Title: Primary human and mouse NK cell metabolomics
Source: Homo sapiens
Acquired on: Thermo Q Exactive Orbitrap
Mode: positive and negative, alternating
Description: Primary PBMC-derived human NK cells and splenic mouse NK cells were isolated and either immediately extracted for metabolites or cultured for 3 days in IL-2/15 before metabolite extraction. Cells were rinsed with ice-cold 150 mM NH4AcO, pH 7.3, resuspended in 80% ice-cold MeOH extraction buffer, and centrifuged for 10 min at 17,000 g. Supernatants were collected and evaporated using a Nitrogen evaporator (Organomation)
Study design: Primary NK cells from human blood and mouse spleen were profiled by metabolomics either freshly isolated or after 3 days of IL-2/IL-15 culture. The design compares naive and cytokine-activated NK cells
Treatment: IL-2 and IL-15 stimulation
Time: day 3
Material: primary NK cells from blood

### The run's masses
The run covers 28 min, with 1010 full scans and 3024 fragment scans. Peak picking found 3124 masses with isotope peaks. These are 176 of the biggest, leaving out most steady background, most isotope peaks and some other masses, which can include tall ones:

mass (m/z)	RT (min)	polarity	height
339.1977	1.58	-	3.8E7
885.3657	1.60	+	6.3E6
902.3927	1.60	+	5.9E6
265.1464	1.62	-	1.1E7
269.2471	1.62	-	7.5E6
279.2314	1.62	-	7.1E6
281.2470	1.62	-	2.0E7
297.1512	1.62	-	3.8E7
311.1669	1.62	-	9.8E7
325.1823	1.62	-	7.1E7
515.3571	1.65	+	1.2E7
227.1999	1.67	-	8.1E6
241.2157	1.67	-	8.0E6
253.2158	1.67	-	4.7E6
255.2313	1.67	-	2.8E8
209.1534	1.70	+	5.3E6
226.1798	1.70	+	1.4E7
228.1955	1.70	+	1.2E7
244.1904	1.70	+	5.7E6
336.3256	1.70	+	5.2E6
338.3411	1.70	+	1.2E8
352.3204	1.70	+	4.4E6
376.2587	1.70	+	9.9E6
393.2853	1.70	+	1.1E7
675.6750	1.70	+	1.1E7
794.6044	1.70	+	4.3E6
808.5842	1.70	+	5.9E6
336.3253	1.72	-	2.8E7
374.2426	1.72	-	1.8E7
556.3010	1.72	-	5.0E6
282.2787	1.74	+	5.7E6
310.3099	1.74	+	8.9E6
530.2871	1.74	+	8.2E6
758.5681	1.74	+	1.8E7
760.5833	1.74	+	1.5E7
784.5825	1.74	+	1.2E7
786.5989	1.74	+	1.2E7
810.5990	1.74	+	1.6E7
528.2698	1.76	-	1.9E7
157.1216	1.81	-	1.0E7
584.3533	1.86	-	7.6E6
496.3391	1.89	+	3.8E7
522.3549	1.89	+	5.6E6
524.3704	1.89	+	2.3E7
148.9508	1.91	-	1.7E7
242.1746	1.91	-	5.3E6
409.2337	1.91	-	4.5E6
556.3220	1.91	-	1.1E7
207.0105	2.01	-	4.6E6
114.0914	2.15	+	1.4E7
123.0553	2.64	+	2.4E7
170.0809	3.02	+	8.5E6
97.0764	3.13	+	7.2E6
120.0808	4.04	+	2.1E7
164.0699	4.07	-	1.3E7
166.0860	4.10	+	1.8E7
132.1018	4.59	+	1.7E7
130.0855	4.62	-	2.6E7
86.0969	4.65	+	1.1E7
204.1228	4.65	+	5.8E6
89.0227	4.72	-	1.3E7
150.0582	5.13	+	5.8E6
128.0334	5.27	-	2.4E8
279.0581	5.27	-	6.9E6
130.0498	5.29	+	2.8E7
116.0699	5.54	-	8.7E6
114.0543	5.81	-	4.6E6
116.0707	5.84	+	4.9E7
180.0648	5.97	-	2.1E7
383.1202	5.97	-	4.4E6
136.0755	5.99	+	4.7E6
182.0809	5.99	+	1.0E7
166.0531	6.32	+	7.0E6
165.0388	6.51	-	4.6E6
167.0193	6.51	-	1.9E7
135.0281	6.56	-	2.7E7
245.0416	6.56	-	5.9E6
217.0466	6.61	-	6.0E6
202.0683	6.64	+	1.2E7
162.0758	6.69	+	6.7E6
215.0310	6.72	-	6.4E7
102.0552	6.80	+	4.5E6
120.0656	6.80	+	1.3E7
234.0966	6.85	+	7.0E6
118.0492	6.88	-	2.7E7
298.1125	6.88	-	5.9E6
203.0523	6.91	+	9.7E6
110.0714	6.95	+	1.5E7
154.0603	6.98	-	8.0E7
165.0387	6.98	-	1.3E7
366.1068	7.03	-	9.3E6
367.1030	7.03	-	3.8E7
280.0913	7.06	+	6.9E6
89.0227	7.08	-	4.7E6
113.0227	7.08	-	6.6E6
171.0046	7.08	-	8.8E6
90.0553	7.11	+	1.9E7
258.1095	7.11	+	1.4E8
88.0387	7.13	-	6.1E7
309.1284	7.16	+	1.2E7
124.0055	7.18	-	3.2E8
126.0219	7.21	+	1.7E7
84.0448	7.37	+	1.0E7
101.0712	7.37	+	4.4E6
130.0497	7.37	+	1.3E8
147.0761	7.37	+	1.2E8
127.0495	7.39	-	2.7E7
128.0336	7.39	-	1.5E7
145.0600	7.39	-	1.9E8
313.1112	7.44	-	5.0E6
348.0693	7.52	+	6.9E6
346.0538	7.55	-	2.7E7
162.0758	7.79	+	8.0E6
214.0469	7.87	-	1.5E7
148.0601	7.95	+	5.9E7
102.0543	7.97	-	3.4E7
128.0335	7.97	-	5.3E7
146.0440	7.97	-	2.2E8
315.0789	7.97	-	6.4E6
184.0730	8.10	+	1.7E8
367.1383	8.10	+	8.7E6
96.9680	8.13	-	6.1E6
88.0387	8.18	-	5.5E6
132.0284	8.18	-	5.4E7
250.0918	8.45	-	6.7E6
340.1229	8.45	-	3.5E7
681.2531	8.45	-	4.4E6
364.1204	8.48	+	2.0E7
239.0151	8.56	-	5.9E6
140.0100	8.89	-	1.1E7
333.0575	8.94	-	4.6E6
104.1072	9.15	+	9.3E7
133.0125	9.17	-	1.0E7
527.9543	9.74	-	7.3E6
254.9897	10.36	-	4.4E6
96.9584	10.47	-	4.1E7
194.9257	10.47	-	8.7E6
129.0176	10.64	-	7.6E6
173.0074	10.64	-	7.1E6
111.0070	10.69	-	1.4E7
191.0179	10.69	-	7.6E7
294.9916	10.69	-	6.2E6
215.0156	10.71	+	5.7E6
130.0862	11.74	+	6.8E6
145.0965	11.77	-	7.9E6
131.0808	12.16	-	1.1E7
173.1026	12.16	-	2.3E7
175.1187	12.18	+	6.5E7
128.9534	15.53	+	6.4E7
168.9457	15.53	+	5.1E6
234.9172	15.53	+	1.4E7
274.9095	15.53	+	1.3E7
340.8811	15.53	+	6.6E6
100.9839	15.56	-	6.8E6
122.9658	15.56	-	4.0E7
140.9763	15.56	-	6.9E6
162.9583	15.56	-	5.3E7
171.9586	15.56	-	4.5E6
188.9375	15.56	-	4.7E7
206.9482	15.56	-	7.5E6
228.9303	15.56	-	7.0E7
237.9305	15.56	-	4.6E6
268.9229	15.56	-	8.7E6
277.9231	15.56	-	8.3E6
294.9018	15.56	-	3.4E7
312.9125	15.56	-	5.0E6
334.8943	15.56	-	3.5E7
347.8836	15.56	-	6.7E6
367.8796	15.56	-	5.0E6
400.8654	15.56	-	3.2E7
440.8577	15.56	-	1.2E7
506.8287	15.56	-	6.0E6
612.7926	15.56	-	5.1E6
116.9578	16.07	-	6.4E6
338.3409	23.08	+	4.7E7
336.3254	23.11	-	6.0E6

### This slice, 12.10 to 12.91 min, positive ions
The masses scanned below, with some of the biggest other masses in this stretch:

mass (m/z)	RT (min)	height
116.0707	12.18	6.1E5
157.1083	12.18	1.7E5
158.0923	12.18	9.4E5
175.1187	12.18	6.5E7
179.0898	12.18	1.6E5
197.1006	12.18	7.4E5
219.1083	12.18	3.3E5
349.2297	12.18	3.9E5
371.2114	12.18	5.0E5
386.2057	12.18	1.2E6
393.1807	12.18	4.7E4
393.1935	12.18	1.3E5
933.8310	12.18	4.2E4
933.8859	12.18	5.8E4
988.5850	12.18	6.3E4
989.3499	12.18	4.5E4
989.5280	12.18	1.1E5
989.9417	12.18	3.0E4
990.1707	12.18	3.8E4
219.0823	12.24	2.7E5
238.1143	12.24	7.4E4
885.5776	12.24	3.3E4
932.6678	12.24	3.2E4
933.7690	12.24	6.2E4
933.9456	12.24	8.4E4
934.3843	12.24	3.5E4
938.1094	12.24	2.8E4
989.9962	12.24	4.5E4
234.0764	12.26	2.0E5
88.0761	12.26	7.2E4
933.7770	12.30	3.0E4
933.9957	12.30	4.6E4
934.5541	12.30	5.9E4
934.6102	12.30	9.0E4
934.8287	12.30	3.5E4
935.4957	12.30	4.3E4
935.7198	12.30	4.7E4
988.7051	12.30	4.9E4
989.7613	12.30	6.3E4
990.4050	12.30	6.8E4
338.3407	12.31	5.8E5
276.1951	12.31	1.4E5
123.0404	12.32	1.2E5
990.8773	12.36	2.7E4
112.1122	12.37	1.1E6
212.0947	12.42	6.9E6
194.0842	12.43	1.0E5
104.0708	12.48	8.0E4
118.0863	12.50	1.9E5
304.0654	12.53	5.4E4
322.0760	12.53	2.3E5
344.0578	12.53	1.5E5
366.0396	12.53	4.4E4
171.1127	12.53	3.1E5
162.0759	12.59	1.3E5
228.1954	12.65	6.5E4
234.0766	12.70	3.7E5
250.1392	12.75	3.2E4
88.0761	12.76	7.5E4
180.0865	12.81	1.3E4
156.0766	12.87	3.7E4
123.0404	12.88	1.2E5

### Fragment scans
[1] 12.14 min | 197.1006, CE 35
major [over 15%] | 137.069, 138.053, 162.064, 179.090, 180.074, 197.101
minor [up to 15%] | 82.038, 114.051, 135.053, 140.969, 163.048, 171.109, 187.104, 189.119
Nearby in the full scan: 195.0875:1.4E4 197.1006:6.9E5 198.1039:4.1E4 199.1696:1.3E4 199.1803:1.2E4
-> C6H14N4O2, seen as [M+Na]+. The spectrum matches Arginine, C(CCNC(=N)N)C(N)C(=O)O (MSI level 2).
Peak assignments: 135.053: C5H8N2NaO+ (CH6N2O lost); 137.069: C5H10N2NaO+ (CH4N2O lost); 138.053: C5H9NNaO2+ (CH5N3 lost); 179.090: C6H12N4NaO+ (H2O lost); 180.074: C6H11N3NaO2+ (NH3 lost); 197.101: C6H14N4NaO2+ (precursor)

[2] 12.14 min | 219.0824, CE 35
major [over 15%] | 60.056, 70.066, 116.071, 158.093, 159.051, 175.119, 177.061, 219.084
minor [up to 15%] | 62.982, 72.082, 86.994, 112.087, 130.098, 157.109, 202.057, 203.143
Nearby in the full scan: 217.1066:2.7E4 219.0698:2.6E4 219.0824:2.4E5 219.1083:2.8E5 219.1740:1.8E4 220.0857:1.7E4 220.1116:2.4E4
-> Appears at about the same time as scan 1, and the two masses fit one molecule, C6H14N4O2, as [M+Na]+ there and [M+2Na-H]+ here. Going by this scan only: Fragments with one fitting formula: 70.066 C4H8N+. Possible markers: 70.066 (proline immonium). Formula: undetermined. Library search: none. The spectrum may be mixed.

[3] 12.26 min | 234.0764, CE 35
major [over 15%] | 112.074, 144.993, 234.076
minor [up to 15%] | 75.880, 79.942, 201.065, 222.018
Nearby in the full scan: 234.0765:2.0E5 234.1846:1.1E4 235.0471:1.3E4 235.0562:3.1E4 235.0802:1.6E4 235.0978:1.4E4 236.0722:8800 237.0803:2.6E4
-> Composition C7H17NNaO4S+; not identified further. This ion alone may not settle the call.
Peak assignments: 112.074: C4H11NNaO+; 144.993: C3H6NaO3S+ (C4H11NO lost); 234.076: C7H17NNaO4S+ (precursor)

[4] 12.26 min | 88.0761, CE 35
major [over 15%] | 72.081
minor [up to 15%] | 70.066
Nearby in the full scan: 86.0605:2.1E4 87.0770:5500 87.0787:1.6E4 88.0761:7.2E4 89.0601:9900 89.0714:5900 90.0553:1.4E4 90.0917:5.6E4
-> Composition C4H10NO+; not identified further. This scan alone may not settle the call.

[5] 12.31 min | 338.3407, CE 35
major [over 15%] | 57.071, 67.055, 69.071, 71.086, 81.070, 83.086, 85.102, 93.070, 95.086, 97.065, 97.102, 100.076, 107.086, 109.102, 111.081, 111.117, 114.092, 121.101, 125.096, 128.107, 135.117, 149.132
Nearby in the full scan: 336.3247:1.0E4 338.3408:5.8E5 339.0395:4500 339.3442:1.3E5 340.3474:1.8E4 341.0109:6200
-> Ion C22H44NO+, likely [M+H]+ of C22H43NO; structure open.
Peak assignments: 57.071: C4H9+; 67.055: C5H7+; 69.071: C5H9+; 71.086: C5H11+; 81.070: C6H9+; 83.086: C6H11+; 85.102: C6H13+; 93.070: C7H9+; 95.086: C7H11+; 97.065: C6H9O+; 97.102: C7H13+; 100.076: C5H10NO+; 107.086: C8H11+; 109.102: C8H13+; 111.081: C7H11O+; 111.117: C8H15+; 114.092: C6H12NO+; 121.101: C9H13+; 125.096: C8H13O+; 128.107: C7H14NO+; 135.117: C10H15+; 149.132: C11H17+

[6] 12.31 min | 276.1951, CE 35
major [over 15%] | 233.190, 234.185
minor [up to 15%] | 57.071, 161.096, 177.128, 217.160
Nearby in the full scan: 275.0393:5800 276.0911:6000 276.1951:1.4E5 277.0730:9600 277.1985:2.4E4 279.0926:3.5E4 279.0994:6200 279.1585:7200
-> Composition C17H26NO2+; not identified further.
Ranked candidates for C17H25NO2 [M+H]+: CC(C)(C)c1cc(C2CC(=O)N2)cc(C(C)(C)C)c1O (in silico), p=0.10; 3-(3,5-ditert-butyl-2-hydroxyphenyl)prop-2-enamide, CC(C)(C)c1cc(C=CC(N)=O)c(O)c(C(C)(C)C)c1, p=0.03; not listed, p=0.87
Peak assignments: 57.071: C4H9+; 161.096: C11H13O+; 177.128: C12H17O+ (C5H9NO lost); 233.190: C16H25O+ (HNCO lost); 234.185: C15H24NO+ (C2H2O lost)

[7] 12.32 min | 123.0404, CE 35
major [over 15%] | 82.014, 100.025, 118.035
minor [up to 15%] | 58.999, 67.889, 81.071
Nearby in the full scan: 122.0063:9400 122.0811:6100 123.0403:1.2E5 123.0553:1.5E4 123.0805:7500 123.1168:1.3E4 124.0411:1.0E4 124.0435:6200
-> Probably not a sample metabolite as such: magnesium adduct ion, MgC4H7N2O+.

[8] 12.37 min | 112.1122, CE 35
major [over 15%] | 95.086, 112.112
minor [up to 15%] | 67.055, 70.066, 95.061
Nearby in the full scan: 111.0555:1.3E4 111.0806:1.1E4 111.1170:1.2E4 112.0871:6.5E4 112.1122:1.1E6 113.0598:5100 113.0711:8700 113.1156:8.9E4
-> Composition C7H14N+; not identified further.
Peak assignments: 67.055: C5H7+ (C2H7N lost); 95.086: C7H11+ (NH3 lost); 112.112: C7H14N+ (precursor)

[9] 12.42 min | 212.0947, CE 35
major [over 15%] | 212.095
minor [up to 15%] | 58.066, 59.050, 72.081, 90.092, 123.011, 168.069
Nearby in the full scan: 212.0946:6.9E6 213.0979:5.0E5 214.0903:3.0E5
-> Composition C7H18NO4S+; not identified further.
Peak assignments: 58.066: C3H8N+; 59.050: C3H7O+; 72.081: C4H10N+; 90.092: C4H12NO+; 123.011: C3H7O3S+ (C4H11NO lost); 168.069: C5H14NO3S+ (C2H4O lost); 212.095: C7H18NO4S+ (precursor)

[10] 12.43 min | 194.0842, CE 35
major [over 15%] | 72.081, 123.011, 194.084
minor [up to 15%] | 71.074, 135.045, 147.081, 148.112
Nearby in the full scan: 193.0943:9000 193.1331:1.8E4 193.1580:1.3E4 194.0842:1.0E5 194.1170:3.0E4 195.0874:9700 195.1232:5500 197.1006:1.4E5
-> [M+H-H2O]+ of C7H17NO4S; a weak lead is 3-[2-hydroxypropyl(methyl)amino]propane-1-sulfonic acid, CC(O)CN(C)CCCS(=O)(=O)O or something close to it.
Ranked candidates for C7H17NO4S [M+H-H2O]+: 3-[2-hydroxypropyl(methyl)amino]propane-1-sulfonic acid, CC(O)CN(C)CCCS(=O)(=O)O, p=0.27; C[N+](C)(CCO)CCCS(=O)(=O)[O-], p=0.03; not listed, p=0.70
Peak assignments: 72.081: C4H10N+; 123.011: C3H7O3S+ (C4H9N lost); 194.084: C7H16NO3S+ (precursor)

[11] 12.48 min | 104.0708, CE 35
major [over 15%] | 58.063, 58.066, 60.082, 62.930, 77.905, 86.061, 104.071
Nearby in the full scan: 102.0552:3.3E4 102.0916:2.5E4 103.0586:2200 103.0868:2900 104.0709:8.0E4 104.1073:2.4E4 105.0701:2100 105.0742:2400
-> Ion C4H10NO2+, likely [M+H]+ of C4H9NO2; structure open.
Ranked candidates for C4H9NO2 [M+H]+: gamma-Aminobutyric acid, NCCCC(=O)O, p=0.13; HBA, CC(O)CC(N)=O, p=0.08; 2-aminobutyric acid, CCC(N)C(=O)O, p=0.04; not listed, p=0.75
Peak assignments: 58.066: C3H8N+ (CH2O2 lost); 60.082: C3H10N+ (CO2 lost); 86.061: C4H8NO+ (H2O lost); 104.071: C4H10NO2+ (precursor)

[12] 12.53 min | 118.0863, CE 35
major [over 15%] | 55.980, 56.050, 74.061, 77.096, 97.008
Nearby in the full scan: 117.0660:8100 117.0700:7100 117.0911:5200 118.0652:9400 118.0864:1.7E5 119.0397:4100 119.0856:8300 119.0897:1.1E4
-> Composition C5H12NO2+; not identified further.
Peak assignments: 56.050: C3H6N+ (C2H6O2 lost); 74.061: C3H8NO+ (C2H4O lost)

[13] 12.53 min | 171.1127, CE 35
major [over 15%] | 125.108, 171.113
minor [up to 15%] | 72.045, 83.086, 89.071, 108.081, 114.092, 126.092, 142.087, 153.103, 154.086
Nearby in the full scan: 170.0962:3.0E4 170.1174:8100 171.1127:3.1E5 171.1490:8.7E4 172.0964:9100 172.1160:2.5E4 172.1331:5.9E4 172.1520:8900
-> Composition C8H15N2O2+; not identified further.
Peak assignments: 72.045: C3H6NO+ (C5H9NO lost); 83.086: C6H11+ (C2H4N2O2 lost); 89.071: C3H9N2O+ (C5H6O lost); 108.081: C7H10N+ (CH5NO2 lost); 125.108: C7H13N2+ (CH2O2 lost); 142.087: C7H12NO2+ (CH3N lost); 154.086: C8H12NO2+ (NH3 lost); 171.113: C8H15N2O2+ (precursor)

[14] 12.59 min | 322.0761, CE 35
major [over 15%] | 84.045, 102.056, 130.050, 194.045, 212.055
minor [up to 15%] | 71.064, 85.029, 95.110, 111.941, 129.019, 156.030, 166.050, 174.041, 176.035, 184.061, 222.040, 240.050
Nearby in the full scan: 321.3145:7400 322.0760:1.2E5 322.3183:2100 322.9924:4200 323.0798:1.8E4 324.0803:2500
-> Ion C11H16NO10+, likely [M+H]+ of C11H15NO10; structure open.
Peak assignments: 84.045: C4H6NO+; 85.029: C4H5O2+; 102.056: C4H8NO2+; 129.019: C5H5O4+; 130.050: C5H8NO3+; 156.030: C6H6NO4+; 166.050: C8H8NO3+; 174.041: C6H8NO5+; 176.035: C9H6NO3+; 184.061: C8H10NO4+; 194.045: C9H8NO4+; 212.055: C9H10NO5+; 222.040: C10H8NO5+; 240.050: C10H10NO6+

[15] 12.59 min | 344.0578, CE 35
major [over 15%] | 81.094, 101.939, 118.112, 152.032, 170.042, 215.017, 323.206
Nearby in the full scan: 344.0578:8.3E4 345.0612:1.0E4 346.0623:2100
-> Appears at about the same time as scan 14, and the two masses fit one molecule, C11H15NO10, as [M+H]+ there and [M+Na]+ here. The ion is then C11H15NNaO10+.
Ranked candidates for C11H15NO10 [M+Na]+: O=C(O)CCC(NC(=O)CC(O)(CC(=O)O)C(=O)O)C(=O)O, p=0.16; O=C(O)CCC(NC(=O)C(O)(CC(=O)O)CC(=O)O)C(=O)O, p=0.05; NC(CCC(=O)OC(CC(=O)O)(CC(=O)O)C(=O)O)C(=O)O, p=0.05; NC(CCC(=O)O)C(=O)OC(CC(=O)O)(CC(=O)O)C(=O)O, p=0.04; not listed, p=0.70
Peak assignments: 152.032: C5H7NNaO3+; 170.042: C5H9NNaO4+; 215.017: C6H8NaO7+

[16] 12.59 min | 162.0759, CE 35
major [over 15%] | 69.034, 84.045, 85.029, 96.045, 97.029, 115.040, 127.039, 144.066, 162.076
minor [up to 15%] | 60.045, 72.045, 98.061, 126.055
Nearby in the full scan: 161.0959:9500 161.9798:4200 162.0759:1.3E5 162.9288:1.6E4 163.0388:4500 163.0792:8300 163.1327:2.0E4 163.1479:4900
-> Composition C6H12NO4+; not identified further.
Peak assignments: 60.045: C2H6NO+; 69.034: C4H5O+ (C2H7NO3 lost); 72.045: C3H6NO+ (C3H6O3 lost); 84.045: C4H6NO+ (C2H6O3 lost); 85.029: C4H5O2+ (C2H7NO2 lost); 96.045: C5H6NO+; 97.029: C5H5O2+; 98.061: C5H8NO+ (CH2O2 + H2O lost); 115.040: C5H7O3+ (CH5NO lost); 126.055: C6H8NO2+ (2 H2O lost); 127.039: C6H7O3+ (H2O + NH3 lost); 144.066: C6H10NO3+ (H2O lost); 162.076: C6H12NO4+ (precursor)

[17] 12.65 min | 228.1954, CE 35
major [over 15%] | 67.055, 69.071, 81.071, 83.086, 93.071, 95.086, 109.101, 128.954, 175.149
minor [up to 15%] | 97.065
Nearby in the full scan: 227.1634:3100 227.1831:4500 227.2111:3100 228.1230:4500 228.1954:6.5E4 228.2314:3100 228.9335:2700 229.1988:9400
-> Composition C13H26NO2+; not identified further.
Peak assignments: 67.055: C5H7+; 69.071: C5H9+; 81.071: C6H9+; 83.086: C6H11+; 93.071: C7H9+; 95.086: C7H11+; 97.065: C6H9O+; 109.101: C8H13+; 175.149: C13H19+ (2 H2O + NH3 lost)

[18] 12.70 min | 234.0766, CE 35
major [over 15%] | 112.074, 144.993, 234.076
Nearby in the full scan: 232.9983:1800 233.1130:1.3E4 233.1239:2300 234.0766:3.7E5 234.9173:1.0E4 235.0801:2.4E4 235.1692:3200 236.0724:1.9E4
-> Ion formula probably C7H17NNaO4S+.
Peak assignments: 112.074: C4H11NNaO+; 144.993: C3H6NaO3S+ (C4H11NO lost); 234.076: C7H17NNaO4S+ (precursor)

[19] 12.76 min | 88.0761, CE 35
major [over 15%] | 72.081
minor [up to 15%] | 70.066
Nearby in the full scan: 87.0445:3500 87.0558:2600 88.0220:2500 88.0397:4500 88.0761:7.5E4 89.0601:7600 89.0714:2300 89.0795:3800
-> Composition C4H10NO+; not identified further.

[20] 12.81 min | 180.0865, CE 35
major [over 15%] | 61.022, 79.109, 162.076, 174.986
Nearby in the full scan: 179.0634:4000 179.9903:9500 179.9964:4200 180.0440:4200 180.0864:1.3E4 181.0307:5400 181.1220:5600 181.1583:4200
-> Ion formula probably C6H14NO5+. Much of the strong signal is not assigned to this ion. The spectrum may be mixed.

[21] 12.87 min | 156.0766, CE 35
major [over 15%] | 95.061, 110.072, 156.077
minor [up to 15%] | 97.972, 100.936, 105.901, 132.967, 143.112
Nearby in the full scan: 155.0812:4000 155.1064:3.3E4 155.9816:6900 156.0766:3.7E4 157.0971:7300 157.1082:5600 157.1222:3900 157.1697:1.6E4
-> [M+H]+ of C6H9N3O2; a weak lead is histidine, NC(Cc1c[nH]cn1)C(=O)O or something close to it.
Ranked candidates for C6H9N3O2 [M+H]+: histidine, NC(Cc1c[nH]cn1)C(=O)O, p=0.48; 3-Imidazolyl-alanine, NC(Cc1ncc[nH]1)C(=O)O, p=0.06; Cc1ncc(N)n1CC(=O)O (in silico), p=0.03; not listed, p=0.43
Peak assignments: 95.061: C5H7N2+ (CH3NO2 lost); 110.072: C5H8N3+ (CH2O2 lost); 156.077: C6H10N3O2+ (precursor)

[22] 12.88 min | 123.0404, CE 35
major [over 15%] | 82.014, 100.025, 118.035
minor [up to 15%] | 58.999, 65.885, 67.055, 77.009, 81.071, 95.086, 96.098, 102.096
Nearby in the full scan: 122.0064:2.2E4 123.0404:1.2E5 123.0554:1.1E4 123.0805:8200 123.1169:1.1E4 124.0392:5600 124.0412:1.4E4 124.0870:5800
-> Probably not a sample metabolite as such: magnesium adduct ion, MgC4H7N2O+.

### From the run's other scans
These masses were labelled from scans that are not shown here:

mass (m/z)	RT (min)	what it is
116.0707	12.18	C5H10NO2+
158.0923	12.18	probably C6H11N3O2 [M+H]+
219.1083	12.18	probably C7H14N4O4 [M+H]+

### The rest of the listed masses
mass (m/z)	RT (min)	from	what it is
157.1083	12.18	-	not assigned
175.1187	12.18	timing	probably [M+H]+ of the molecule that gives 197.1006 (putatively Arginine)
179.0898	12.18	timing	probably an in-source fragment of the molecule that gives 197.1006 (putatively Arginine)
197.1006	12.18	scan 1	putatively Arginine, C6H14N4O2 [M+Na]+
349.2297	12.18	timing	probably [2M+H]+ of the molecule that gives 197.1006 (putatively Arginine)
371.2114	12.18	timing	probably [2M+Na]+ of the molecule that gives 197.1006 (putatively Arginine)
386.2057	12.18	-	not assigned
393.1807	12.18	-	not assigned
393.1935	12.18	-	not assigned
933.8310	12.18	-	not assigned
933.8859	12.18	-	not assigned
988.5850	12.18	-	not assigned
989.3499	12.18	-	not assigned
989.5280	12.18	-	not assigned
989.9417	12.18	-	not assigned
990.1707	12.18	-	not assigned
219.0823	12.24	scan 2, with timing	probably [M+2Na-H]+ of the molecule that gives 197.1006 (putatively Arginine)
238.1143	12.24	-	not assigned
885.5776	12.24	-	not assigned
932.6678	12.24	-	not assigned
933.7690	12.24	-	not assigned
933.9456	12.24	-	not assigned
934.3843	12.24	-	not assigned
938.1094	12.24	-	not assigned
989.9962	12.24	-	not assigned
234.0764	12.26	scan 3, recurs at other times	probably C7H17NNaO4S+ (perhaps background, or a peak's tail)
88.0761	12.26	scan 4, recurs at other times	probably C4H10NO+ (perhaps background, or a peak's tail)
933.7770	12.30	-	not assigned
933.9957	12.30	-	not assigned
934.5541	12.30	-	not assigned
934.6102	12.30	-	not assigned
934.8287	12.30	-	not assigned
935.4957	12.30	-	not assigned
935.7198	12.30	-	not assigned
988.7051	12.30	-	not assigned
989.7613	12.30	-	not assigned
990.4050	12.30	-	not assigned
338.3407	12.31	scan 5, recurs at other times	probably C22H43NO [M+H]+ (perhaps background, or a peak's tail)
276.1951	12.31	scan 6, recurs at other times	C17H26NO2+ (perhaps background, or a peak's tail)
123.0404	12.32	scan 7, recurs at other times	probably a magnesium adduct ion (perhaps background, or a peak's tail)
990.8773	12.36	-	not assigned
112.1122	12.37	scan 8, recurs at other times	C7H14N+ (perhaps background, or a peak's tail)
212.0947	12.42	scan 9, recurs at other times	C7H18NO4S+ (perhaps background, or a peak's tail)
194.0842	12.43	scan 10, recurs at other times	tentatively 3-[2-hydroxypropyl(methyl)amino]propane-1-sulfonic acid or an isomer, C7H17NO4S [M+H-H2O]+, usually a lab contaminant (perhaps background, or a peak's tail)
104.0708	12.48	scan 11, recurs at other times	probably C4H9NO2 [M+H]+ (perhaps background, or a peak's tail)
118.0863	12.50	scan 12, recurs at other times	C5H12NO2+ (perhaps background, or a peak's tail)
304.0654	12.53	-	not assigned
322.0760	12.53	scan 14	probably C11H15NO10 [M+H]+
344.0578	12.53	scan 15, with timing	probably [M+Na]+ of the molecule that gives 322.0760 (C11H15NO10)
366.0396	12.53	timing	probably [M+2Na-H]+ of the molecule that gives 322.0760 (C11H15NO10)
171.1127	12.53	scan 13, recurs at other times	C8H15N2O2+ (perhaps background, or a peak's tail)
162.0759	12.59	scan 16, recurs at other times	C6H12NO4+ (perhaps background, or a peak's tail)
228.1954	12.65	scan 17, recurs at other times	C13H26NO2+ (perhaps background, or a peak's tail)
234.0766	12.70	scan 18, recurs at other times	tentatively C7H17NNaO4S+ (perhaps background, or a peak's tail)
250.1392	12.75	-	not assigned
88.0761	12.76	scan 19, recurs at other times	probably C4H10NO+ (perhaps background, or a peak's tail)
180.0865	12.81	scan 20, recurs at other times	tentatively C6H14NO5+ (the spectrum may be mixed) (perhaps background, or a peak's tail)
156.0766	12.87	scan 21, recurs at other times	tentatively histidine or an isomer, C6H9N3O2 [M+H]+ (perhaps background, or a peak's tail)
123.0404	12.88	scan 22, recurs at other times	probably a magnesium adduct ion (perhaps background, or a peak's tail)

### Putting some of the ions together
- At 12.18 min, 6 masses probably come from one molecule, putatively Arginine (C6H14N4O2): 197.1006 [M+Na]+, 175.1187 [M+H]+, 219.0823 [M+2Na-H]+, 349.2297 [2M+H]+, 371.2114 [2M+Na]+ and 179.0898 fragment.
- At 12.53 min, 3 masses probably come from one molecule, C11H15NO10: 322.0760 [M+H]+, 344.0578 [M+Na]+ and 366.0396 [M+2Na-H]+.